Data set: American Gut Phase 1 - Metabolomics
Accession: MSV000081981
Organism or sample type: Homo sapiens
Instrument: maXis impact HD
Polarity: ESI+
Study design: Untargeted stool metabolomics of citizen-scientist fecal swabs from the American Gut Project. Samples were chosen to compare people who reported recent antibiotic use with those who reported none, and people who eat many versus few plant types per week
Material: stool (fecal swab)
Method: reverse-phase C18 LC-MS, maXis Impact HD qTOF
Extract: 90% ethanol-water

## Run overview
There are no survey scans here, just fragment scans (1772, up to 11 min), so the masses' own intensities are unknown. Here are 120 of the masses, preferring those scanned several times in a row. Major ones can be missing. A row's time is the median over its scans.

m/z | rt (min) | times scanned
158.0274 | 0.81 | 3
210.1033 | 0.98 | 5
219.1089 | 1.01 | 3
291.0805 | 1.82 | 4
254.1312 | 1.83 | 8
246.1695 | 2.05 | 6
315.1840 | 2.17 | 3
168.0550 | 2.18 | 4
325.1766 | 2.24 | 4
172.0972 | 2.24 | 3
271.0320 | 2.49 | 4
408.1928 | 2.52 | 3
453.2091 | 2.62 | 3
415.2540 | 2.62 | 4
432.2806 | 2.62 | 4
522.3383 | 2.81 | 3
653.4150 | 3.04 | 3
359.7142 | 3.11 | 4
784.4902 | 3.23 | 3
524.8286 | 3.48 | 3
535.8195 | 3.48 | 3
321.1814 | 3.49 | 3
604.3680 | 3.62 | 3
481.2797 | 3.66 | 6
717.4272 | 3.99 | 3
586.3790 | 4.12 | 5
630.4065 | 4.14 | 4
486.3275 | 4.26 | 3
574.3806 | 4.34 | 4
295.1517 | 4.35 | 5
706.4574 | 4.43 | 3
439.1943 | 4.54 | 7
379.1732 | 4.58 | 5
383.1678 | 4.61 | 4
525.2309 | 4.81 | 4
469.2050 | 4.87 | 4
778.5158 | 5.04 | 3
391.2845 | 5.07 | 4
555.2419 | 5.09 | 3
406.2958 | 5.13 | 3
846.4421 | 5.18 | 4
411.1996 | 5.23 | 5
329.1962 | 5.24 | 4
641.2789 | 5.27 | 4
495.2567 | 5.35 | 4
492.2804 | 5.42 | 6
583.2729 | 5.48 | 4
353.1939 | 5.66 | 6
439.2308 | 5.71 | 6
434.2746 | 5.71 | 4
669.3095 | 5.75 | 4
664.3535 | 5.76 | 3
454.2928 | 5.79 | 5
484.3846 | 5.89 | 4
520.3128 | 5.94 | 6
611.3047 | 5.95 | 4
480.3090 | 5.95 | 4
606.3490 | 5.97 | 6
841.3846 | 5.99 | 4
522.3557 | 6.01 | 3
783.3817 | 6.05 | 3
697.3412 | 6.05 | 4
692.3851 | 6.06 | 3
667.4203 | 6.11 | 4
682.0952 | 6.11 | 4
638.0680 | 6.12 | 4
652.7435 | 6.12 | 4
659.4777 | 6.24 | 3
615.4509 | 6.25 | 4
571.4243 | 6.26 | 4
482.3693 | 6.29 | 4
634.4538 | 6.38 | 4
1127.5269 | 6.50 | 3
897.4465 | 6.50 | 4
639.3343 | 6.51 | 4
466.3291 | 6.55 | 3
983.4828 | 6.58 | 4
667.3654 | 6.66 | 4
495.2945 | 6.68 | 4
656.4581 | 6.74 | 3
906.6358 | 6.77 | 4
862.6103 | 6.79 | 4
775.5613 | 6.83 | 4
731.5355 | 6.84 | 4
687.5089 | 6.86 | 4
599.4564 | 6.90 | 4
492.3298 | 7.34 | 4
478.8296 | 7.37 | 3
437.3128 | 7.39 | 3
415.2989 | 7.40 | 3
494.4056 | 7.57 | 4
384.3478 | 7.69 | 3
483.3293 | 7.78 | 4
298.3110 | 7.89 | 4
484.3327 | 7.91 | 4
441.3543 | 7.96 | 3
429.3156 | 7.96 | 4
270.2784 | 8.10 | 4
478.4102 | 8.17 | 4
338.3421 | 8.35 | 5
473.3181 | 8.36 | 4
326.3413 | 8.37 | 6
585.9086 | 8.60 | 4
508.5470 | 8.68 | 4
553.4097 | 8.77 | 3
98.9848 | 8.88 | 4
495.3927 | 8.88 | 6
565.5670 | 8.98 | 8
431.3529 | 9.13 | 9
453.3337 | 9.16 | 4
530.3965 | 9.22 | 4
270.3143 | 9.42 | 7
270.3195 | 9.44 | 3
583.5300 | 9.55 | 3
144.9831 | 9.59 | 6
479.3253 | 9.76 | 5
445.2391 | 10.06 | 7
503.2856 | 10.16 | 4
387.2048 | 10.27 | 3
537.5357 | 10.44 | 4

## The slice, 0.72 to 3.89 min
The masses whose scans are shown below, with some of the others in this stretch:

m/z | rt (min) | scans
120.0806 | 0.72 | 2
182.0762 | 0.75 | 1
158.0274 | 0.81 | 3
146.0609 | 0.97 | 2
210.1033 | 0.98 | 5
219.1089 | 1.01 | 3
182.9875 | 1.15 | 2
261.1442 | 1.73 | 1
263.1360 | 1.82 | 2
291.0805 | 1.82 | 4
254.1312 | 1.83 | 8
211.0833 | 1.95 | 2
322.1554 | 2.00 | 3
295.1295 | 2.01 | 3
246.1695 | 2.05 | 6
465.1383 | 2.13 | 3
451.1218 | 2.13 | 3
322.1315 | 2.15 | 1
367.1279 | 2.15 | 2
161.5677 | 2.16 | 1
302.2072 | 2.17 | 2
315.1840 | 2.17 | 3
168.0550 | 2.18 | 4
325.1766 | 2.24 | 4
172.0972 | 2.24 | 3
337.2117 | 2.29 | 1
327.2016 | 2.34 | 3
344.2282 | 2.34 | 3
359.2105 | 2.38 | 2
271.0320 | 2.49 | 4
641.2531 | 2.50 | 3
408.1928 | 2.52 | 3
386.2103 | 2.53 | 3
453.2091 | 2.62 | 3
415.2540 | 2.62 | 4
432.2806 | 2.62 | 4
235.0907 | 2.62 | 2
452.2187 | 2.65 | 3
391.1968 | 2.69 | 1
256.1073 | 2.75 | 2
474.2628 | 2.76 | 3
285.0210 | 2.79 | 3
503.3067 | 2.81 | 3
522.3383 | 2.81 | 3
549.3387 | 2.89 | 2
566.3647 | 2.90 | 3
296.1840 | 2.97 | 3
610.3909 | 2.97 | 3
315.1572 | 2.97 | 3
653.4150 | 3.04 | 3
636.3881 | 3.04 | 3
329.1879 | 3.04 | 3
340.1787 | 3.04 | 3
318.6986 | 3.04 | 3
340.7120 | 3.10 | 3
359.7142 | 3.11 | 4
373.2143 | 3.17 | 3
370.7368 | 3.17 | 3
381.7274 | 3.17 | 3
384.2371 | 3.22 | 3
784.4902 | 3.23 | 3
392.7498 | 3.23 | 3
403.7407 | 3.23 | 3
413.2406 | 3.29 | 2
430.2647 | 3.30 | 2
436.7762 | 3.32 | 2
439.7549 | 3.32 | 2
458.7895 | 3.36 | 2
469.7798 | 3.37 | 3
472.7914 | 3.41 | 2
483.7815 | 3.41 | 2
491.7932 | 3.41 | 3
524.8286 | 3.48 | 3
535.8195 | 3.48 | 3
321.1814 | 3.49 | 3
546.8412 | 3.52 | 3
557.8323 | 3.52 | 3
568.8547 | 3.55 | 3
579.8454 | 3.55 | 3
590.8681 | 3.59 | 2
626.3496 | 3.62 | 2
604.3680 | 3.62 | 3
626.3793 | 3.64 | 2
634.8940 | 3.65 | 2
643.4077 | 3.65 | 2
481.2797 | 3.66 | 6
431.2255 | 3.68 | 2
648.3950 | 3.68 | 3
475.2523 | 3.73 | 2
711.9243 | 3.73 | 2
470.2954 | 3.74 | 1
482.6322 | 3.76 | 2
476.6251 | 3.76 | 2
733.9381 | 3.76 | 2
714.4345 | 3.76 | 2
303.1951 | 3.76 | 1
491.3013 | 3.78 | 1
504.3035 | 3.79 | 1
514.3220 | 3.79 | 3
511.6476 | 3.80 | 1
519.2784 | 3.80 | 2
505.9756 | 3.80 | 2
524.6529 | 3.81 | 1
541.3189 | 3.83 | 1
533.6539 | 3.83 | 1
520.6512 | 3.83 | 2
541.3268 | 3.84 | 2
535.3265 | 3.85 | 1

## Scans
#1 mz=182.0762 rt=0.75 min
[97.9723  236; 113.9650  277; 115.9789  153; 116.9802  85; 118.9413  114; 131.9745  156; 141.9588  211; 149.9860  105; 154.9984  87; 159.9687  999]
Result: Likely inorganic or metal-containing ion.

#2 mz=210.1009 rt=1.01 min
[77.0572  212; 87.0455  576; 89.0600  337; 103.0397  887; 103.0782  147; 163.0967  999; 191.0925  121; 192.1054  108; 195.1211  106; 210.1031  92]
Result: Low-mass fragments fit 89.0600 C4H9O2+. No confident formula. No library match.

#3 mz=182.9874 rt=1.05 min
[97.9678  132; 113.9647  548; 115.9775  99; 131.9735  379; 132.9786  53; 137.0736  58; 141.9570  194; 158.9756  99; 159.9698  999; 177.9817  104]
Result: Likely inorganic or metal-containing ion.

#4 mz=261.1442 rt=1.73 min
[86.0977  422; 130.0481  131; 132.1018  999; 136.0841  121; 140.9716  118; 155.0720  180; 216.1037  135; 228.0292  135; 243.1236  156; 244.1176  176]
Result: Losses from the precursor: NH3 to 244.1176, C5H7NO3 to 132.1018. No confident formula. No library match.

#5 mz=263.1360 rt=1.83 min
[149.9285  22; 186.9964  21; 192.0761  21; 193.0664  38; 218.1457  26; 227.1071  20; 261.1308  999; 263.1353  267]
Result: Ion formula probably C12H20N2NaO3+. Another ion of the same compound would help confirm this.

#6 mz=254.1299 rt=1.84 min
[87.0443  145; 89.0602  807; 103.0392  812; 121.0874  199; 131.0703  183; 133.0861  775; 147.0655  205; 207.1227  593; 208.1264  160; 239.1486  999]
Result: No confident formula. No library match.

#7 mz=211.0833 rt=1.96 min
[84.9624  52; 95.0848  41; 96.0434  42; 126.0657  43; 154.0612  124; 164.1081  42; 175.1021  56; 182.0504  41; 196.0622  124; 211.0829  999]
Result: Tentatively 1,3,7-trimethyluric acid, Cn1c(=O)c2c(nc(O)n2C)n(C)c1=O (C8H10N4O3, [M+H]+).

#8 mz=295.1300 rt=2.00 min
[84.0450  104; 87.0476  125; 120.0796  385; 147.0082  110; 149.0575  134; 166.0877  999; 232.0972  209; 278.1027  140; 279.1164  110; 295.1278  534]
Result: The ion is C14H19N2O5+.

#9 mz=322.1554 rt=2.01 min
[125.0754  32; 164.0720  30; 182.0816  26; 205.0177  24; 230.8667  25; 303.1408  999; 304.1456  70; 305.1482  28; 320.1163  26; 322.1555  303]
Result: Ion formula probably C19H20N3O2+. This scan alone may not settle the call.

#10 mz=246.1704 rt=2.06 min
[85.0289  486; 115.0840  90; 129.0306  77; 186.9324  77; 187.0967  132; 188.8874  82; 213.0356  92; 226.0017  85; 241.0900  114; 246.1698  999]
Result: Ion formula probably C12H24NO4+.

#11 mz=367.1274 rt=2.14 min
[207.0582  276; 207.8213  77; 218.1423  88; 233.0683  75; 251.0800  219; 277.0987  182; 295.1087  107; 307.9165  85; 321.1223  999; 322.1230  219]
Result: C18H18F3N2O3+; most likely C18H17F3N2O3 as [M+H]+. No structure assigned. This scan alone may not settle the call.
Fragment ions:
- m/z 207.0582 C7H9F2N2O3+
- m/z 277.0987 C14H14FN2O3+ (C4H4F2 lost)
- m/z 321.1223 C17H16F3N2O+ (CH2O2 lost)
Ranked candidates for C18H17F3N2O3 [M+H]+:
- Ridogrel, O=C(O)CCCCON=C(c1cccnc1)c1cccc(C(F)(F)F)c1: 25%
- something else: 75%

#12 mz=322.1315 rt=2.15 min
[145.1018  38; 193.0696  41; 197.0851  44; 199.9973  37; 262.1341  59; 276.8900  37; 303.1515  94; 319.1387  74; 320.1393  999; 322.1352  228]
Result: Ion formula probably C17H16N5O2+. This scan alone may not settle the call.

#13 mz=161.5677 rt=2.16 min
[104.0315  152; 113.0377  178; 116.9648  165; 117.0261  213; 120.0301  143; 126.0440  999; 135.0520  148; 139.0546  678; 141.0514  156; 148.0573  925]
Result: No confident formula. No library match.

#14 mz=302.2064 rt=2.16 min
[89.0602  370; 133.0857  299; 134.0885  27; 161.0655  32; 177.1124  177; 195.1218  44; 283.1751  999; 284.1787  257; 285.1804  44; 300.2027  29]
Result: Reads as magnesium adduct ion (MgC16H31O2Na+).

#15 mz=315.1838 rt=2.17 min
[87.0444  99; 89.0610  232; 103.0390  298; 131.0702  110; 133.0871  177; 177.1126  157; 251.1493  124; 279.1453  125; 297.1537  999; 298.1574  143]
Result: Reads as magnesium adduct ion (MgC15H31O3S+).

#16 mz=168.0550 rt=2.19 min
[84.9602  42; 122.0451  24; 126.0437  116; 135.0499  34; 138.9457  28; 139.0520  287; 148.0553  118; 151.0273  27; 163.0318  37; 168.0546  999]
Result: Losses from the precursor: C2H2O to 126.0437. No confident formula. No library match.

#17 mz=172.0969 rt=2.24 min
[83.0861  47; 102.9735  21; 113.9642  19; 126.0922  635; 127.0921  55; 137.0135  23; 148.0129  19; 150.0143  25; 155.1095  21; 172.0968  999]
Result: The ion is C8H14NO3+. This scan alone may not settle the call.

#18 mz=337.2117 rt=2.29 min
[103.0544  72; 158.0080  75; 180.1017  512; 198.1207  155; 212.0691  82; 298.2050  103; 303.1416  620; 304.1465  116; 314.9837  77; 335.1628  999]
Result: Ion formula probably C16H30N2NaO4+. This scan alone may not settle the call. Much of the strong signal is not assigned to this ion.

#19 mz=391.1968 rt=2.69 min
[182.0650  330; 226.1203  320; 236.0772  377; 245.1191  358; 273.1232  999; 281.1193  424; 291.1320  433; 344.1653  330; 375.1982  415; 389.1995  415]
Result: No confident formula. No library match.

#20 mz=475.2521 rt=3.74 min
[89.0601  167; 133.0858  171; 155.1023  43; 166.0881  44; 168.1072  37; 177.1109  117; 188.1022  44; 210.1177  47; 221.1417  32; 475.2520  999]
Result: C21H40NaO10+; most likely C21H40O10 as [M+Na]+. No structure assigned. Another ion of the same compound would help confirm this.
Fragment ions:
- m/z 89.0601 C4H9O2+
- m/z 475.2520 precursor

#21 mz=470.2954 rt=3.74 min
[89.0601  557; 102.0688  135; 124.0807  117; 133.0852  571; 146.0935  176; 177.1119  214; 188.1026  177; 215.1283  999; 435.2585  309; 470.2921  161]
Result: Appears at about the same time as scan 20, and the two masses fit one molecule, C21H40O10, as [M+Na]+ there and [M+NH4]+ here. That would make the ion C21H44NO10+.
Fragment ions:
- m/z 89.0601 C4H9O2+
- m/z 215.1283 C11H19O4+
- m/z 435.2585 C21H39O9+ (H2O + NH3 lost)
- m/z 470.2921 precursor
Ranked candidates for C21H40O10 [M+NH4]+:
- O=C(O)CCCCCCCC(=O)OCCOCCOCCOCCOCCOCCO (in silico): 17%
- something else: 83%

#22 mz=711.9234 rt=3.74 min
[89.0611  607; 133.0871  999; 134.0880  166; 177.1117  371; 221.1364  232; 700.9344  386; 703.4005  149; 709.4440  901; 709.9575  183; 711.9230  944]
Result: No confident formula. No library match.

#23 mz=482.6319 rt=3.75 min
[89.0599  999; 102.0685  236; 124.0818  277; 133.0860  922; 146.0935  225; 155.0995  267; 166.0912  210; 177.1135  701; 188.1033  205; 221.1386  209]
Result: Low-mass fragments fit 89.0599 C4H9O2+. No confident formula. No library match.

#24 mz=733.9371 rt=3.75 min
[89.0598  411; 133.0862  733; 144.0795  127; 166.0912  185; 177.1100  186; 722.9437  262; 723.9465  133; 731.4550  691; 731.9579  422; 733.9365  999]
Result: Low-mass fragments fit 89.0598 C4H9O2+. No confident formula. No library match.

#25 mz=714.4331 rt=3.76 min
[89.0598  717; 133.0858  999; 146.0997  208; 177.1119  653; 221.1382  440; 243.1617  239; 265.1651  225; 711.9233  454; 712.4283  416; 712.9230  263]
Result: Low-mass fragments fit 89.0598 C4H9O2+. No confident formula. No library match.

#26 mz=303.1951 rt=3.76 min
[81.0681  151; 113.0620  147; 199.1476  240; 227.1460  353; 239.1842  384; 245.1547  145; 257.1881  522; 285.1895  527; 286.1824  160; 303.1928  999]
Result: The ion is C19H27O3+.

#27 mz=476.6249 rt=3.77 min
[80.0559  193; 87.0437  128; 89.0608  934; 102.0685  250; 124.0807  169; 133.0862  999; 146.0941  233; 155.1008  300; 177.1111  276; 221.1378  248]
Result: Low-mass fragments fit 87.0437 C4H7O2+. No confident formula. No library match.

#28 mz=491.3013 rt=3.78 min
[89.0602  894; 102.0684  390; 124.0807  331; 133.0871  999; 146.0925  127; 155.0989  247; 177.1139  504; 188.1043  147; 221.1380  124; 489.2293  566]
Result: Ion formula probably C28H43O7+. Another ion of the same compound would help confirm this.

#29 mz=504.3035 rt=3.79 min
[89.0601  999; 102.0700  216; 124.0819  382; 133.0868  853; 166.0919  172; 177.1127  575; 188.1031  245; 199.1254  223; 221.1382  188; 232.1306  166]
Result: Ion formula probably C21H46NO12+. This scan alone may not settle the call.

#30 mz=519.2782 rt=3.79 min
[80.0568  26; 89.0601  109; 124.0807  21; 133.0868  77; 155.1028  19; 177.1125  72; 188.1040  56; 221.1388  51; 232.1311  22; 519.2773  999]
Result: Ion formula probably C25H43O11+. This scan alone may not settle the call.
Fragment ions:
- m/z 89.0601 C4H9O2+
- m/z 221.1388 C10H21O5+
- m/z 519.2773 precursor
Ranked candidates for C25H42O11 [M+H]+:
- O=Cc1ccc(OCCOCCOCCOCCOCCOCCOCCOCCOCCO)cc1: 17%
- something else: 83%

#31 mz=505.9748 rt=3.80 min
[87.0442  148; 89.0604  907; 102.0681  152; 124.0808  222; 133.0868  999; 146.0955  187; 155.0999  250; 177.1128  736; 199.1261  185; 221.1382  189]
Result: Low-mass fragments fit 146.0955 C10H12N+, 89.0604 C4H9O2+, 87.0442 C4H7O2+. No confident formula. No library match.

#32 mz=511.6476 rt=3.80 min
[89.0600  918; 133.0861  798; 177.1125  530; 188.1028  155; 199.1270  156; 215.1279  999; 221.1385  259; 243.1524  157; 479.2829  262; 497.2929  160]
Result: Low-mass fragments fit 89.0600 C4H9O2+. No confident formula. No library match.

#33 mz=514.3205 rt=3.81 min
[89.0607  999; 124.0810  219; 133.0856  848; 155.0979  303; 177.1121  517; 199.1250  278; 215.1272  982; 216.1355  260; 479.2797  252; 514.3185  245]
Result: C23H48NO11+; most likely C23H44O11 as [M+NH4]+. No structure assigned.

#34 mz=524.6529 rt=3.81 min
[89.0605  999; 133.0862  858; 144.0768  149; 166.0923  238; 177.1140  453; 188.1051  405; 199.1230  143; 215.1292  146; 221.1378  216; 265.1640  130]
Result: Low-mass fragments fit 89.0605 C4H9O2+. No confident formula. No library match.

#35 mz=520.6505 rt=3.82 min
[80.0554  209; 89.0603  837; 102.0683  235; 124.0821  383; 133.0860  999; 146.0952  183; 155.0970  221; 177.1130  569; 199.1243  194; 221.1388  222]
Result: Low-mass fragments fit 89.0603 C4H9O2+. No confident formula. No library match.

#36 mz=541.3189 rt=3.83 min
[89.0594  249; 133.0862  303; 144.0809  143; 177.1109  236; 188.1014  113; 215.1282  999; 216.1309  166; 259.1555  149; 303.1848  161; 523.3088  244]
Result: C25H49O12+; most likely C25H48O12 as [M+H]+. No structure assigned. This scan alone may not settle the call.
Fragment ions:
- m/z 89.0594 C4H9O2+
- m/z 215.1282 C11H19O4+
- m/z 523.3088 C25H47O11+ (H2O lost)
Ranked candidates for C25H48O12 [M+H]+:
- O=C(O)CCCCCCCC(=O)OCCOCCOCCOCCOCCOCCOCCOCCO (in silico): 15%
- something else: 85%

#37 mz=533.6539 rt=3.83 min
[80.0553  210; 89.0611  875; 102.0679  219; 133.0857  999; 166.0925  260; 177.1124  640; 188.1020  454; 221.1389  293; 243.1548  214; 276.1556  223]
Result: No confident formula. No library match.

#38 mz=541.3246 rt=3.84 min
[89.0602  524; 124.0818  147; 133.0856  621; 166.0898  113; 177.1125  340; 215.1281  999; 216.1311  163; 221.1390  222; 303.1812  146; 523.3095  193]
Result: C25H49O12+; most likely C25H48O12 as [M+H]+. No structure assigned. This scan alone may not settle the call.
Fragment ions:
- m/z 89.0602 C4H9O2+
- m/z 215.1281 C11H19O4+
- m/z 221.1390 C10H21O5+
- m/z 303.1812 C15H27O6+
- m/z 523.3095 C25H47O11+ (H2O lost)
Ranked candidates for C25H48O12 [M+H]+:
- O=C(O)CCCCCCCC(=O)OCCOCCOCCOCCOCCOCCOCCOCCO (in silico): 14%
- something else: 86%

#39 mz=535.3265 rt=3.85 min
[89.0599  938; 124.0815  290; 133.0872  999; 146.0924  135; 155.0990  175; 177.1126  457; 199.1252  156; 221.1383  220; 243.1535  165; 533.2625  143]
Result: Ion formula probably C30H47O8+. This scan alone may not settle the call.

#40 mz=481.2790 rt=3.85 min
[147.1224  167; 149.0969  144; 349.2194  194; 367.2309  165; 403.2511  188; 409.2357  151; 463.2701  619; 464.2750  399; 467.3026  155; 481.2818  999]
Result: Ion formula probably C26H41O8+. Another ion of the same compound would help confirm this.

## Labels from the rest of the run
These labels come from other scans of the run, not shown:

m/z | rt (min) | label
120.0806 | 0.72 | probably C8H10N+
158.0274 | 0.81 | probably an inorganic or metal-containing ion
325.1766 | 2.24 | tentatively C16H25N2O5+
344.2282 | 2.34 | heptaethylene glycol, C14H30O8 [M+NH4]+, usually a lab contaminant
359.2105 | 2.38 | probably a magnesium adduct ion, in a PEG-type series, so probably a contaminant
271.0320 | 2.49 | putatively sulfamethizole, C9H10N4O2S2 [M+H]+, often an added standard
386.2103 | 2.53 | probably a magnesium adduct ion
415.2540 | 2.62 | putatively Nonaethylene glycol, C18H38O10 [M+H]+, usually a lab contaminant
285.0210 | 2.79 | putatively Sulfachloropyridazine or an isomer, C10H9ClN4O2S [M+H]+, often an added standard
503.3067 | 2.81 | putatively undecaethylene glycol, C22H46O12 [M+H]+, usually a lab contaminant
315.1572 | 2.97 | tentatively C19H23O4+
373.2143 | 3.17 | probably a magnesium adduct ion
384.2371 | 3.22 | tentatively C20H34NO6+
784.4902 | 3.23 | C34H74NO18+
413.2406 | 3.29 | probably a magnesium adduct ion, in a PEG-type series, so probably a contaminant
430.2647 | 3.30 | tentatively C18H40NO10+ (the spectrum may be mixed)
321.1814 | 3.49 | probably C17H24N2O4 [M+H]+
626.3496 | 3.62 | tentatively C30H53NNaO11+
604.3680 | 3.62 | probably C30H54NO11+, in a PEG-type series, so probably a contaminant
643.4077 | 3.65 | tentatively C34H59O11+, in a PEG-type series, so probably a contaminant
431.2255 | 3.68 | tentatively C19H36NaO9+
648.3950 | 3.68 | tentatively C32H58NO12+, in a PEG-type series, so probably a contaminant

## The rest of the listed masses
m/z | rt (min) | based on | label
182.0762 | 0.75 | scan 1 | probably an inorganic or metal-containing ion
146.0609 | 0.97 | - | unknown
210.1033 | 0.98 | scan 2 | unknown
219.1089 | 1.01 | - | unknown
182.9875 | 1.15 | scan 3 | probably an inorganic or metal-containing ion
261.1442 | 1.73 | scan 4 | unknown
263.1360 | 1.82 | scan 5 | tentatively C12H20N2NaO3+
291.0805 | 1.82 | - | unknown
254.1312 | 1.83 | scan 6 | unknown
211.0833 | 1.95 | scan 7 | tentatively 1,3,7-trimethyluric acid, C8H10N4O3 [M+H]+
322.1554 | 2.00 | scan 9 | tentatively C19H20N3O2+
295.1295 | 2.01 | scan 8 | probably C14H19N2O5+
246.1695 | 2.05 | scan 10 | tentatively C12H24NO4+
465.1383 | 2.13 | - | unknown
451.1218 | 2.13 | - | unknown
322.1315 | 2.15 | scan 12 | tentatively C17H16N5O2+
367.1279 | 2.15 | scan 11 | probably C18H17F3N2O3 [M+H]+
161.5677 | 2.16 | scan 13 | unknown
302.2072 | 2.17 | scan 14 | probably a magnesium adduct ion
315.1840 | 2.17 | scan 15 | probably a magnesium adduct ion, in a PEG-type series, so probably a contaminant
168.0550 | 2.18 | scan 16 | unknown
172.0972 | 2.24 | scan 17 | probably C8H14NO3+
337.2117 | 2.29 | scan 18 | tentatively C16H30N2NaO4+ (the spectrum may be mixed)
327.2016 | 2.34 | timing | probably [M+H]+ of the molecule that gives 344.2282 (heptaethylene glycol), usually a lab contaminant
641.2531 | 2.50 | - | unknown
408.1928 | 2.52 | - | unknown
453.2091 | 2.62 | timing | probably [M+K]+ of the molecule that gives 415.2540 (putatively Nonaethylene glycol), usually a lab contaminant
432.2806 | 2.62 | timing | probably [M+NH4]+ of the molecule that gives 415.2540 (putatively Nonaethylene glycol), usually a lab contaminant
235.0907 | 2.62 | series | probably a PEG-type polymer or detergent, one of a series with steps of C2H4O
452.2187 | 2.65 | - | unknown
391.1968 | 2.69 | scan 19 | unknown
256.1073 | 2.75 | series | probably a PEG-type polymer or detergent, one of a series with steps of C2H4O
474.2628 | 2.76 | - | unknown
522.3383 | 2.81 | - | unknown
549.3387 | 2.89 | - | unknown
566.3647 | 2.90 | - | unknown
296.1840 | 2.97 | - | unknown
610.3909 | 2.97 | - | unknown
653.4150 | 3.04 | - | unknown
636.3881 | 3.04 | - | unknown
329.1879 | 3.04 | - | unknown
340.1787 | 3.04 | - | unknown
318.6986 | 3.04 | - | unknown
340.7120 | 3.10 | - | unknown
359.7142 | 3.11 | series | probably a PEG-type polymer or detergent, one of a series with steps of C2H4O
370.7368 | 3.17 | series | probably a PEG-type polymer or detergent, one of a series with steps of C2H4O
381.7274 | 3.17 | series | probably a PEG-type polymer or detergent, one of a series with steps of C2H4O
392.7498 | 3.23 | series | probably a PEG-type polymer or detergent, one of a series with steps of C2H4O
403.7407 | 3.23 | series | probably a PEG-type polymer or detergent, one of a series with steps of C2H4O
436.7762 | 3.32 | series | probably a PEG-type polymer or detergent, one of a series with steps of C2H4O
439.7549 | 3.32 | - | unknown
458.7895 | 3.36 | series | probably a PEG-type polymer or detergent, one of a series with steps of C2H4O
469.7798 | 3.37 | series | probably a PEG-type polymer or detergent, one of a series with steps of C2H4O
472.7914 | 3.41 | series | probably a PEG-type polymer or detergent, one of a series with steps of C2H4O
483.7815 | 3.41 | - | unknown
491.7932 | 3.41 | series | probably a PEG-type polymer or detergent, one of a series with steps of C2H4O
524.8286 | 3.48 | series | probably a PEG-type polymer or detergent, one of a series with steps of C2H4O
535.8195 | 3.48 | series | probably a PEG-type polymer or detergent, one of a series with steps of C2H4O
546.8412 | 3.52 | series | probably a PEG-type polymer or detergent, one of a series with steps of C2H4O
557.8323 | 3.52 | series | probably a PEG-type polymer or detergent, one of a series with steps of C2H4O
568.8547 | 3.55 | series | probably a PEG-type polymer or detergent, one of a series with steps of C2H4O
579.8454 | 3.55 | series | probably a PEG-type polymer or detergent, one of a series with steps of C2H4O
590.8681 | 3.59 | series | probably a PEG-type polymer or detergent, one of a series with steps of C2H4O
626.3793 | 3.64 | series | probably a PEG-type polymer or detergent, one of a series with steps of C2H4O
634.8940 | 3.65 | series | probably a PEG-type polymer or detergent, one of a series with steps of C2H4O
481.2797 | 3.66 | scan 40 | tentatively C26H41O8+
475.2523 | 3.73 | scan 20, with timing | probably [M+Na]+ of the molecule that gives 470.2954 (C21H40O10)
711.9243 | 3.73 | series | probably a PEG-type polymer or detergent, one of a series with steps of C2H4O
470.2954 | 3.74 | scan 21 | probably C21H40O10 [M+NH4]+
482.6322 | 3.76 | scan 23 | unknown
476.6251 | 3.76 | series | probably a PEG-type polymer or detergent, one of a series with steps of C2H4O
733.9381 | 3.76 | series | probably a PEG-type polymer or detergent, one of a series with steps of C2H4O
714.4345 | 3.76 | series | probably a PEG-type polymer or detergent, one of a series with steps of C2H4O
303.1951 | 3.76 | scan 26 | probably C19H27O3+
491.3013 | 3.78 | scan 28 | tentatively C28H43O7+, in a PEG-type series, so probably a contaminant
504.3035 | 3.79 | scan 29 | tentatively C21H46NO12+
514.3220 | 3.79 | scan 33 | probably C23H44O11 [M+NH4]+
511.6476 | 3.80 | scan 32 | unknown
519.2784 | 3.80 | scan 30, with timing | tentatively C25H43O11+, though it may just be [M+Na]+ of the molecule that gives 514.3220 (C23H44O11)
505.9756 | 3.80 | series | probably a PEG-type polymer or detergent, one of a series with steps of C2H4O
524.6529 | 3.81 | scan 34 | unknown
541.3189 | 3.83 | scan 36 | probably C25H48O12 [M+H]+, in a PEG-type series, so probably a contaminant
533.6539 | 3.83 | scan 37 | unknown
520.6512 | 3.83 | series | probably a PEG-type polymer or detergent, one of a series with steps of C2H4O
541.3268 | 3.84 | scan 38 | probably C25H48O12 [M+H]+, in a PEG-type series, so probably a contaminant
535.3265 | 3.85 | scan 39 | tentatively C30H47O8+, in a PEG-type series, so probably a contaminant

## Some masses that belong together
- At 2.34 min, 2 masses probably come from one molecule, heptaethylene glycol (C14H30O8), usually a lab contaminant: 344.2282 [M+NH4]+ and 327.2016 [M+H]+.
- At 2.62 min, 3 masses probably come from one molecule, putatively Nonaethylene glycol (C18H38O10), usually a lab contaminant: 415.2540 [M+H]+, 432.2806 [M+NH4]+ and 453.2091 [M+K]+.
- At 3.74 min, 2 masses probably come from one molecule, C21H40O10: 470.2954 [M+NH4]+ and 475.2523 [M+Na]+.